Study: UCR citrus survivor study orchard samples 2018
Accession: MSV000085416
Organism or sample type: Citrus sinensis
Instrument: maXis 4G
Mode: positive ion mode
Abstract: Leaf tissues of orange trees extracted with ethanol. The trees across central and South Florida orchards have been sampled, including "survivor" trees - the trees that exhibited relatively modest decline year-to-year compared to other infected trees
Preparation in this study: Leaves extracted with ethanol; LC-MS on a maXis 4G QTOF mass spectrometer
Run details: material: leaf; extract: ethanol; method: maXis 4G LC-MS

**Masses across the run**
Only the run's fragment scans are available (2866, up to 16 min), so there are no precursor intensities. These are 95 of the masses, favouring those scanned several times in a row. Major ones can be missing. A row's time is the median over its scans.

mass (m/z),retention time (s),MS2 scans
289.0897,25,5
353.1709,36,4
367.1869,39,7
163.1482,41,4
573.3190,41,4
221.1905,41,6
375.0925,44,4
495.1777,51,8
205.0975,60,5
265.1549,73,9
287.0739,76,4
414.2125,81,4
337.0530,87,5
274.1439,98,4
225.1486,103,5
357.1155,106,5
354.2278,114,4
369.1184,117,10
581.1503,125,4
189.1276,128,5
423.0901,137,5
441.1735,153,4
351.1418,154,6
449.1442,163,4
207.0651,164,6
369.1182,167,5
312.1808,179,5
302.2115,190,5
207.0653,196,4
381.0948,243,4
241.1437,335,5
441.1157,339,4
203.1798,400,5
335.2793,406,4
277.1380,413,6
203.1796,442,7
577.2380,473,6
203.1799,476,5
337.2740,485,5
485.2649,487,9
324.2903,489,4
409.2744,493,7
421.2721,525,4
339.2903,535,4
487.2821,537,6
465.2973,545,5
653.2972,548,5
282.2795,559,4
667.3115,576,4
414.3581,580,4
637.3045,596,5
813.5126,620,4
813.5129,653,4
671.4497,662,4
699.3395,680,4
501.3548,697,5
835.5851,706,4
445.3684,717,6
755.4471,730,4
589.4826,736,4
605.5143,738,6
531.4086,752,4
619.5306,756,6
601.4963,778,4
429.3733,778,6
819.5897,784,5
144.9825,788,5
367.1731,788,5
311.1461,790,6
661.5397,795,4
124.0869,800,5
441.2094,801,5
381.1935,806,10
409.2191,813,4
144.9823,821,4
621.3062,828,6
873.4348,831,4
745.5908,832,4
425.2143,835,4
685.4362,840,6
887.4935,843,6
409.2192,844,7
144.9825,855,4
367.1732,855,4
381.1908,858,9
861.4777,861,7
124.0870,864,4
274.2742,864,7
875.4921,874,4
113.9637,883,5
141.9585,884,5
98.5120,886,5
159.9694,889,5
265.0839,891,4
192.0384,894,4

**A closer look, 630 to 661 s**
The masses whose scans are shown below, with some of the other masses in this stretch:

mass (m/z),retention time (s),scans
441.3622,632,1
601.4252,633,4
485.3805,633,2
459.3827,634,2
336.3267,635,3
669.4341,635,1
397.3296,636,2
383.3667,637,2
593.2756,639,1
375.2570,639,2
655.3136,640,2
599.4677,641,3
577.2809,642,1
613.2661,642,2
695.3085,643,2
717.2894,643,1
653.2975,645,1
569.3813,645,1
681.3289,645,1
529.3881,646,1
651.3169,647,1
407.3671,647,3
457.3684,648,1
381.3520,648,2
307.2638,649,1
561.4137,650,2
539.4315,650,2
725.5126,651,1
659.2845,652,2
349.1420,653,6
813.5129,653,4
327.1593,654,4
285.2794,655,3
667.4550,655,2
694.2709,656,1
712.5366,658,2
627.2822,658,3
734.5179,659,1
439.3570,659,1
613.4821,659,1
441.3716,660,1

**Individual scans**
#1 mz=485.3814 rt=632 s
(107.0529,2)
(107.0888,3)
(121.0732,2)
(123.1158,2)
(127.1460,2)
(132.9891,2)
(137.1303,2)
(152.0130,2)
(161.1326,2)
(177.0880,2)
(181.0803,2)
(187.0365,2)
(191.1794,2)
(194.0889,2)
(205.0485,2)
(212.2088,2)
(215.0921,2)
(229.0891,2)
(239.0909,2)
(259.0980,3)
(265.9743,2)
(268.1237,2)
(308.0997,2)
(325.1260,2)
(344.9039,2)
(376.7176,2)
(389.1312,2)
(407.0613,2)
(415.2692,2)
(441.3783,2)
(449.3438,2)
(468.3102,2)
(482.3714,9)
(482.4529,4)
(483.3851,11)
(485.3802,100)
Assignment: Tentative composition C26H54NaO6+. Another ion of the same compound would help confirm this.

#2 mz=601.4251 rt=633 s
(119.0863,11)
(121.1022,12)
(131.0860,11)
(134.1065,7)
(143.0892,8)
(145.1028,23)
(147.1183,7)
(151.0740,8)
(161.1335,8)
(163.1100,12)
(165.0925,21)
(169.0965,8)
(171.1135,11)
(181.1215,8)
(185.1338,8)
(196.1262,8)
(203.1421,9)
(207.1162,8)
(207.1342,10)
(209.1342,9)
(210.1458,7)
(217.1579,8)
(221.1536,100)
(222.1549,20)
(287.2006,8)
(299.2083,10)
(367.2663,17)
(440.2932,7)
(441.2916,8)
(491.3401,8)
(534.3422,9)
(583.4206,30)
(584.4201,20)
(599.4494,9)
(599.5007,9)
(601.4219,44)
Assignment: Ion formula C40H57O4+; adduct and structure open. This scan alone may not settle the call.

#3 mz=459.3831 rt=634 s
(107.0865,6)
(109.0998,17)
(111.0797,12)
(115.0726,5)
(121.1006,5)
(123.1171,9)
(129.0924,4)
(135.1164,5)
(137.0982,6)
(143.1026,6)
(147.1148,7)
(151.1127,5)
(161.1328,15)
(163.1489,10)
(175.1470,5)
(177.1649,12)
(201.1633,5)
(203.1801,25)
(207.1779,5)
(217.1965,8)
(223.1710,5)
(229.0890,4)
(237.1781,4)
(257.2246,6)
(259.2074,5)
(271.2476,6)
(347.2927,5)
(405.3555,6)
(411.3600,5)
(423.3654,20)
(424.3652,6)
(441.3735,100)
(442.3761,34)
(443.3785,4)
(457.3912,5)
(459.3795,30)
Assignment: C30H51O3+; most likely C30H50O3 as [M+H]+. No structure assigned. Estimated probability 0.71.
Candidates for C30H50O3 [M+H]+, with the chance of each: soyasapogenol B, CC1(C)CC(O)C2(C)CCC3(C)C(=CCC4C5(C)CCC(O)C(C)(CO)C5CCC43C)C2C1, p=0.38 | other, p=0.62
Assigned peaks: 111.0797 = C7H11O+ | 121.1006 = C9H13+ | 123.1171 = C9H15+ | 135.1164 = C10H15+ | 161.1328 = C12H17+ | 163.1489 = C12H19+ | 175.1470 = C13H19+ | 201.1633 = C15H21+ | 203.1801 = C15H23+ | 347.2927 = C23H39O2+ | 411.3600 = C29H47O+ (loss of CH4O2) | 441.3735 = C30H49O2+ (loss of H2O) | 459.3795 = C30H51O3+ (precursor)

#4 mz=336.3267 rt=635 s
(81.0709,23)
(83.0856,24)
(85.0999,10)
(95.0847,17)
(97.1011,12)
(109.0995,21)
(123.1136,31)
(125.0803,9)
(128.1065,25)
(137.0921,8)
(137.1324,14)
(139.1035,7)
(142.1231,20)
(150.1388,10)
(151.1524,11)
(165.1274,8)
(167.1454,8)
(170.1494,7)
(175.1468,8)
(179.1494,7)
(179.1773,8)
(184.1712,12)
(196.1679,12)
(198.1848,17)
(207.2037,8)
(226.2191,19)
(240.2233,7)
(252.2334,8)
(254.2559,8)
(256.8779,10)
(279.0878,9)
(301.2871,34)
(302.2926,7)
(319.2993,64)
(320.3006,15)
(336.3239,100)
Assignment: Tentatively the lipid FA 22:2 amide (C22H41NO, [M+H]+).

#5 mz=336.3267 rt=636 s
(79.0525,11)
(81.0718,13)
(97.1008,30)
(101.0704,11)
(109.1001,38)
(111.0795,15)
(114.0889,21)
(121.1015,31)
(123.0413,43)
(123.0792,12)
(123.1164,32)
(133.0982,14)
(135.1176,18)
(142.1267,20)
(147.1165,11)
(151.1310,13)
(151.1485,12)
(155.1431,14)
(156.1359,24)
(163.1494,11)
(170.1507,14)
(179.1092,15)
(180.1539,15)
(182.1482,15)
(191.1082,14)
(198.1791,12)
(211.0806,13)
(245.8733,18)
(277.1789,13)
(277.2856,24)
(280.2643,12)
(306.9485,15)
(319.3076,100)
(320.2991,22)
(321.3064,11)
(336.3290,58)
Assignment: Neutral losses: C4H8 to 280.2643. By mass alone: 155.1431 C10H19O+, 151.1485 C11H19+, 123.1164 C9H15+, 121.1015 C9H13+, 101.0704 C4H9N2O+, 97.1008 C7H13+. No confident formula. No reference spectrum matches.

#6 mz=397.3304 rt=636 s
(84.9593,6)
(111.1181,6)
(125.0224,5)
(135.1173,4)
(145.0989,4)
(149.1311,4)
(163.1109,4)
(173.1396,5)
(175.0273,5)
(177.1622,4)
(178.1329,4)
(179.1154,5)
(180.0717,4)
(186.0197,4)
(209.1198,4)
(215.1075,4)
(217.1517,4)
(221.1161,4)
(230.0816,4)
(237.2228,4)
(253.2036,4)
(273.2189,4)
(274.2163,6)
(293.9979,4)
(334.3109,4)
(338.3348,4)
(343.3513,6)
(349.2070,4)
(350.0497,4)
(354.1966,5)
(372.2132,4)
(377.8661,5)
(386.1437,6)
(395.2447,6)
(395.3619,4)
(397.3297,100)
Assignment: Tentative composition C22H46NaO4+. Another ion of the same compound would help confirm this.

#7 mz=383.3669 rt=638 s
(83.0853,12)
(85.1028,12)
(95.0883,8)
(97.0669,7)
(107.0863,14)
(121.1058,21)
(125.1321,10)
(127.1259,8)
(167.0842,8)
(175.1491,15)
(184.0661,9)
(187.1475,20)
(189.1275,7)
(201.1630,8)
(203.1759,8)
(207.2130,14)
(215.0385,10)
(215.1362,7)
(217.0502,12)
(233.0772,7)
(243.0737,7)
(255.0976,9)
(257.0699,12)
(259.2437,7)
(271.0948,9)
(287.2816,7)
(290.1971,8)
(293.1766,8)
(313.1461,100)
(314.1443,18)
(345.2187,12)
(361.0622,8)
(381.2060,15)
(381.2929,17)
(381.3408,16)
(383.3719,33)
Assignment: By mass alone: 125.1321 C9H17+, 83.0853 C6H11+. No confident formula. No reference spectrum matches.

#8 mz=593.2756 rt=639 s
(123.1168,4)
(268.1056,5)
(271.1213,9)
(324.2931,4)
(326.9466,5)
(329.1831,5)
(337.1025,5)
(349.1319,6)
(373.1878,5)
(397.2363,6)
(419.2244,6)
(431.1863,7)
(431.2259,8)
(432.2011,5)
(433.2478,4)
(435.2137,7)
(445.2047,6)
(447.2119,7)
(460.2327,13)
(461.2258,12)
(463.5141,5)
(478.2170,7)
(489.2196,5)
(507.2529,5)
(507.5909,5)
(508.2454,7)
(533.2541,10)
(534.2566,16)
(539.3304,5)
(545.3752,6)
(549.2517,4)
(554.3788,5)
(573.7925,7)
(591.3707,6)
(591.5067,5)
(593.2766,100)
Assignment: Neutral losses: C2H4O2 to 533.2541. By mass alone: 123.1168 C9H15+. No confident formula. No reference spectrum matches.

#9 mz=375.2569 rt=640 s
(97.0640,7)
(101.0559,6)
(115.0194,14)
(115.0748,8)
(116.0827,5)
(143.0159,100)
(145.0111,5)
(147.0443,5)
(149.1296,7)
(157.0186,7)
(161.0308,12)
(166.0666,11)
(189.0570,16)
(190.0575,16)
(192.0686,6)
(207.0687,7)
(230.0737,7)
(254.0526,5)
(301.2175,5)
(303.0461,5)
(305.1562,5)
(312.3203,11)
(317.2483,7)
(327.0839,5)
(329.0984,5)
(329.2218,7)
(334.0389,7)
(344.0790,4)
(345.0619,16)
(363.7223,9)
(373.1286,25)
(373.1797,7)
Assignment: Tentative composition C20H39O4S+. Estimated probability 0.57.
Assigned peaks: 97.0640 = C6H9O+ | 115.0748 = C6H11O2+ | 143.0159 = C6H7O2S+ | 189.0570 = C8H13O3S+ | 207.0687 = C8H15O4S+

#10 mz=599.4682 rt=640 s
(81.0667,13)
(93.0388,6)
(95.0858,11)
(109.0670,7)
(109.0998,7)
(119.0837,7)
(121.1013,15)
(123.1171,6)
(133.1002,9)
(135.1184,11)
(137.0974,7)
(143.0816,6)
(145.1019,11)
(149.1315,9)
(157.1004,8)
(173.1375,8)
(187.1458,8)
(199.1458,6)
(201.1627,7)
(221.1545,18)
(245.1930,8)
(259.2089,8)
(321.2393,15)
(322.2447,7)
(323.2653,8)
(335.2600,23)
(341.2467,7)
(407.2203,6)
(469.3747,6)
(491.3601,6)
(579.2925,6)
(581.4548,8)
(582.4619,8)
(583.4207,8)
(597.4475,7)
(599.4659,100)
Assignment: Tentative composition C38H63O5+.

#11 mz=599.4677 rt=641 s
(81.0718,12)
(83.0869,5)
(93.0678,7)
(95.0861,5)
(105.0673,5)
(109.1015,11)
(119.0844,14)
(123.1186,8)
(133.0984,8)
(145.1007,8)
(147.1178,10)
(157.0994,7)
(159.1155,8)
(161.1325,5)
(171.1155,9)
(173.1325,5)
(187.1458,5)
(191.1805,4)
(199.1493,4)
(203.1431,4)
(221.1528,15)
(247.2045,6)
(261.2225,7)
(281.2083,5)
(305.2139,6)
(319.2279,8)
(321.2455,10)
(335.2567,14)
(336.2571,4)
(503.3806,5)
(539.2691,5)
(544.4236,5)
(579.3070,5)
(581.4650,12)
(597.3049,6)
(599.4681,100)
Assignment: Ion formula C38H63O5+; adduct and structure open.

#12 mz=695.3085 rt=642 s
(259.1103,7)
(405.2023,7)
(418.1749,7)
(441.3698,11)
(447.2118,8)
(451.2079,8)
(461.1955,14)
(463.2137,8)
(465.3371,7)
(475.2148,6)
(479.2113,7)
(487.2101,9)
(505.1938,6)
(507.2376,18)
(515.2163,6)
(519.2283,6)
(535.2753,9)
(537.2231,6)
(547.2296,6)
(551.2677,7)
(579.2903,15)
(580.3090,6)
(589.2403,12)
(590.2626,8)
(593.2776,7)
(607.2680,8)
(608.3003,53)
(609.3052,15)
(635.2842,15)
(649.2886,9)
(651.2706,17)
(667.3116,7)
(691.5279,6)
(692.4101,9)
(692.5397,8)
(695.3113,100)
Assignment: Neutral losses: CO to 667.3116, C2H4O2 to 635.2842. No confident formula. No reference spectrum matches.

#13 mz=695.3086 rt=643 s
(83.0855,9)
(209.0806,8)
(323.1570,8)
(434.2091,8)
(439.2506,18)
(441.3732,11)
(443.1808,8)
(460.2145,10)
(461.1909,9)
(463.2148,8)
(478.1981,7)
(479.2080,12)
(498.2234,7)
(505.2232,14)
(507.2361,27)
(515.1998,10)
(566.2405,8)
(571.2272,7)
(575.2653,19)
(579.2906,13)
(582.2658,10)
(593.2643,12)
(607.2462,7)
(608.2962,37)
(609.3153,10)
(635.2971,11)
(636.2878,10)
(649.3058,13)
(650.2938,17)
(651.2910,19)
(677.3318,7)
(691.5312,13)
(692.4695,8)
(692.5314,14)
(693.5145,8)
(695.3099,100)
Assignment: By mass alone: 83.0855 C6H11+. No confident formula. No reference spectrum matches.

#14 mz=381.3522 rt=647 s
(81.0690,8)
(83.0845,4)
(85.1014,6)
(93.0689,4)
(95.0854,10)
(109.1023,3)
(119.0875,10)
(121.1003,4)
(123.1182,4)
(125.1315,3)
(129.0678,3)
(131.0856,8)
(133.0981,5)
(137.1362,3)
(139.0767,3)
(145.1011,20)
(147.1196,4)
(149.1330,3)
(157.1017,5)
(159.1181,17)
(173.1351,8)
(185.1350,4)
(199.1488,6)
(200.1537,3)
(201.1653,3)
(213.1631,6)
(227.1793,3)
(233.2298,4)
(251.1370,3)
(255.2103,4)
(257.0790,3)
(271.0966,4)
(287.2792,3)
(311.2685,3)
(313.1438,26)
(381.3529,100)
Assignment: Tentative composition C28H45+. This scan alone may not settle the call.

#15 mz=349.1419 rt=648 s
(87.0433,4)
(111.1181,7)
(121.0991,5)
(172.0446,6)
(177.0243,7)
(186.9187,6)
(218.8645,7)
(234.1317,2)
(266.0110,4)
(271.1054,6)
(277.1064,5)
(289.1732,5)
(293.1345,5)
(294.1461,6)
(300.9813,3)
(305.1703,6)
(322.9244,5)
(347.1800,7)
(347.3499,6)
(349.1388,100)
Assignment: Ion formula C20H22NaO4+; adduct and structure open. Another ion of the same compound would help confirm this.

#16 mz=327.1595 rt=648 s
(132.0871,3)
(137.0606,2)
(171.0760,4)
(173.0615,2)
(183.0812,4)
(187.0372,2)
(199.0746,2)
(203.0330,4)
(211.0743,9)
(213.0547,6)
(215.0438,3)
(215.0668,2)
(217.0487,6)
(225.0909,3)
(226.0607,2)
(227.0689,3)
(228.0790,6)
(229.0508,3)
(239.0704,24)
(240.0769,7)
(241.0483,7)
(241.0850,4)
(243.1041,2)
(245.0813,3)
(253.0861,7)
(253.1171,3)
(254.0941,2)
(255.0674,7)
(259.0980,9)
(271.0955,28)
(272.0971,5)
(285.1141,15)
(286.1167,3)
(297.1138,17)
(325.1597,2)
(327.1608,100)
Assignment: Neutral losses: C4H8 to 271.0955. No confident formula. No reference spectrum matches.

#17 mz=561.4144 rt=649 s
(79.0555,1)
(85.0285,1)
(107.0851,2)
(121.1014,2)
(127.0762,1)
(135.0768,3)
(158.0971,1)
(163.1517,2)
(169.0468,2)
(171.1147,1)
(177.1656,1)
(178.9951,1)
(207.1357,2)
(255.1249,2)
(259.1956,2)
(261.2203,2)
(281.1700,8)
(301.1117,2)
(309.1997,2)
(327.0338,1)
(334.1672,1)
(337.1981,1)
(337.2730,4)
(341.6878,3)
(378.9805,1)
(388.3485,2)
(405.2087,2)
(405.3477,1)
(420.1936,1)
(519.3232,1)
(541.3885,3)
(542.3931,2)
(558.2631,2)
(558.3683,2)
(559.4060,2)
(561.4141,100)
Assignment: Tentative composition C34H57O6+.

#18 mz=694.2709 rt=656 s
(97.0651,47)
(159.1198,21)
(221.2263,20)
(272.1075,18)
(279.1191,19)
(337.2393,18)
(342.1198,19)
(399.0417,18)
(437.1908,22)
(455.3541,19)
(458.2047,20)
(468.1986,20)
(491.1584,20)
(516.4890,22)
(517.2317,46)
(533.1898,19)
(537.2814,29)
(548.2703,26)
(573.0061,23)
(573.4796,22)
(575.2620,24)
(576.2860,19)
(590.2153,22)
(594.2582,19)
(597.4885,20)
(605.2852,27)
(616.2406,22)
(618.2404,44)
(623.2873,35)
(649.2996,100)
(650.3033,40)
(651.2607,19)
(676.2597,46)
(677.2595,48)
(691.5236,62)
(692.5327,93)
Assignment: Neutral losses: H2O to 676.2597. By mass alone: 97.0651 C6H9O+. No confident formula. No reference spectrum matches.

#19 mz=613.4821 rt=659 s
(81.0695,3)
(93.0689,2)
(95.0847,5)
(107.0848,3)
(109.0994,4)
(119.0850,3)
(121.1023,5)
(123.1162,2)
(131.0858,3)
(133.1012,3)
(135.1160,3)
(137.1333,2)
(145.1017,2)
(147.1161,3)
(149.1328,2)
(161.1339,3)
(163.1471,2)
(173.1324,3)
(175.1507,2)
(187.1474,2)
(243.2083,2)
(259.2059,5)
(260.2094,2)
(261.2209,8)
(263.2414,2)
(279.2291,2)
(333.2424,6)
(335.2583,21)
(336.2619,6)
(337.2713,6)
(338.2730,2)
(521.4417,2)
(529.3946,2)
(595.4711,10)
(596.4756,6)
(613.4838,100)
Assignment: C39H65O5+; most likely C39H64O5 as [M+H]+. No structure assigned. Estimated probability 0.94.
Assigned peaks: 81.0695 = C6H9+ | 93.0689 = C7H9+ | 95.0847 = C7H11+ | 107.0848 = C8H11+ | 119.0850 = C9H11+ | 123.1162 = C9H15+ | 131.0858 = C10H11+ | 133.1012 = C10H13+ | 135.1160 = C10H15+ | 137.1333 = C10H17+ | 145.1017 = C11H13+ | 147.1161 = C11H15+ | 149.1328 = C11H17+ | 163.1471 = C12H19+ | 173.1324 = C13H17+ | 187.1474 = C14H19+ | 259.2059 = C18H27O+ | 261.2209 = C18H29O+ | 333.2424 = C21H33O3+ | 335.2583 = C21H35O3+ | 595.4711 = C39H63O4+ (loss of H2O) | 613.4838 = C39H65O5+ (precursor)

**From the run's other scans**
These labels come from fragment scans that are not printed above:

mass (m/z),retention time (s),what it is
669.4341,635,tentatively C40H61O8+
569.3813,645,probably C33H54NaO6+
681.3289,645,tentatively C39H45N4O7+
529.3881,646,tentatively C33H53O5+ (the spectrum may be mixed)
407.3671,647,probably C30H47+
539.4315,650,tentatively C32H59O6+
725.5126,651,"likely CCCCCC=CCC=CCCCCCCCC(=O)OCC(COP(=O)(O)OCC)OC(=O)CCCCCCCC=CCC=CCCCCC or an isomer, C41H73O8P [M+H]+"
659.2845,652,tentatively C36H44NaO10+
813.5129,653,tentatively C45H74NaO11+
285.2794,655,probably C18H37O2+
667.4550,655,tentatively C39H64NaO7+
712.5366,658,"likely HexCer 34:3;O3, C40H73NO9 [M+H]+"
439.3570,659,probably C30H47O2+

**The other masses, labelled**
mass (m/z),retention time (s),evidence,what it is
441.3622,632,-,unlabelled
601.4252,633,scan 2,probably C40H57O4+
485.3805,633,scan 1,tentatively C26H54NaO6+
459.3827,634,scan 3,probably C30H50O3 [M+H]+
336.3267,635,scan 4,"tentatively FA 22:2 amide, C22H41NO [M+H]+, usually a lab contaminant"
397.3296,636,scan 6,tentatively C22H46NaO4+
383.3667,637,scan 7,unlabelled
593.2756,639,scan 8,unlabelled
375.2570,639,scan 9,tentatively C20H39O4S+
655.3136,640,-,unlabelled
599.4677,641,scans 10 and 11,tentatively C38H63O5+
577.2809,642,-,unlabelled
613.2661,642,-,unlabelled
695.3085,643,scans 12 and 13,unlabelled
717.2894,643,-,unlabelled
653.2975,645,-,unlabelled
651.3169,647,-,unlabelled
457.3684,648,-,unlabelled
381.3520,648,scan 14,tentatively C28H45+
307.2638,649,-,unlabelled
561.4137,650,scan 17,tentatively C34H57O6+
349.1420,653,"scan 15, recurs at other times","probably C20H22NaO4+ (perhaps background, or a peak's tail)"
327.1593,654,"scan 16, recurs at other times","unlabelled (perhaps background, or a peak's tail)"
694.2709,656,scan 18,unlabelled
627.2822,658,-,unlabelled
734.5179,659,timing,probably [M+Na]+ of the molecule that gives 712.5366 (likely HexCer 34:3;O3)
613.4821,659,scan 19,probably C39H64O5 [M+H]+
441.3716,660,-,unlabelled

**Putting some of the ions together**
- At 658 s, 2 masses probably come from one molecule, likely HexCer 34:3;O3 (C40H73NO9): 712.5366 [M+H]+ and 734.5179 [M+Na]+.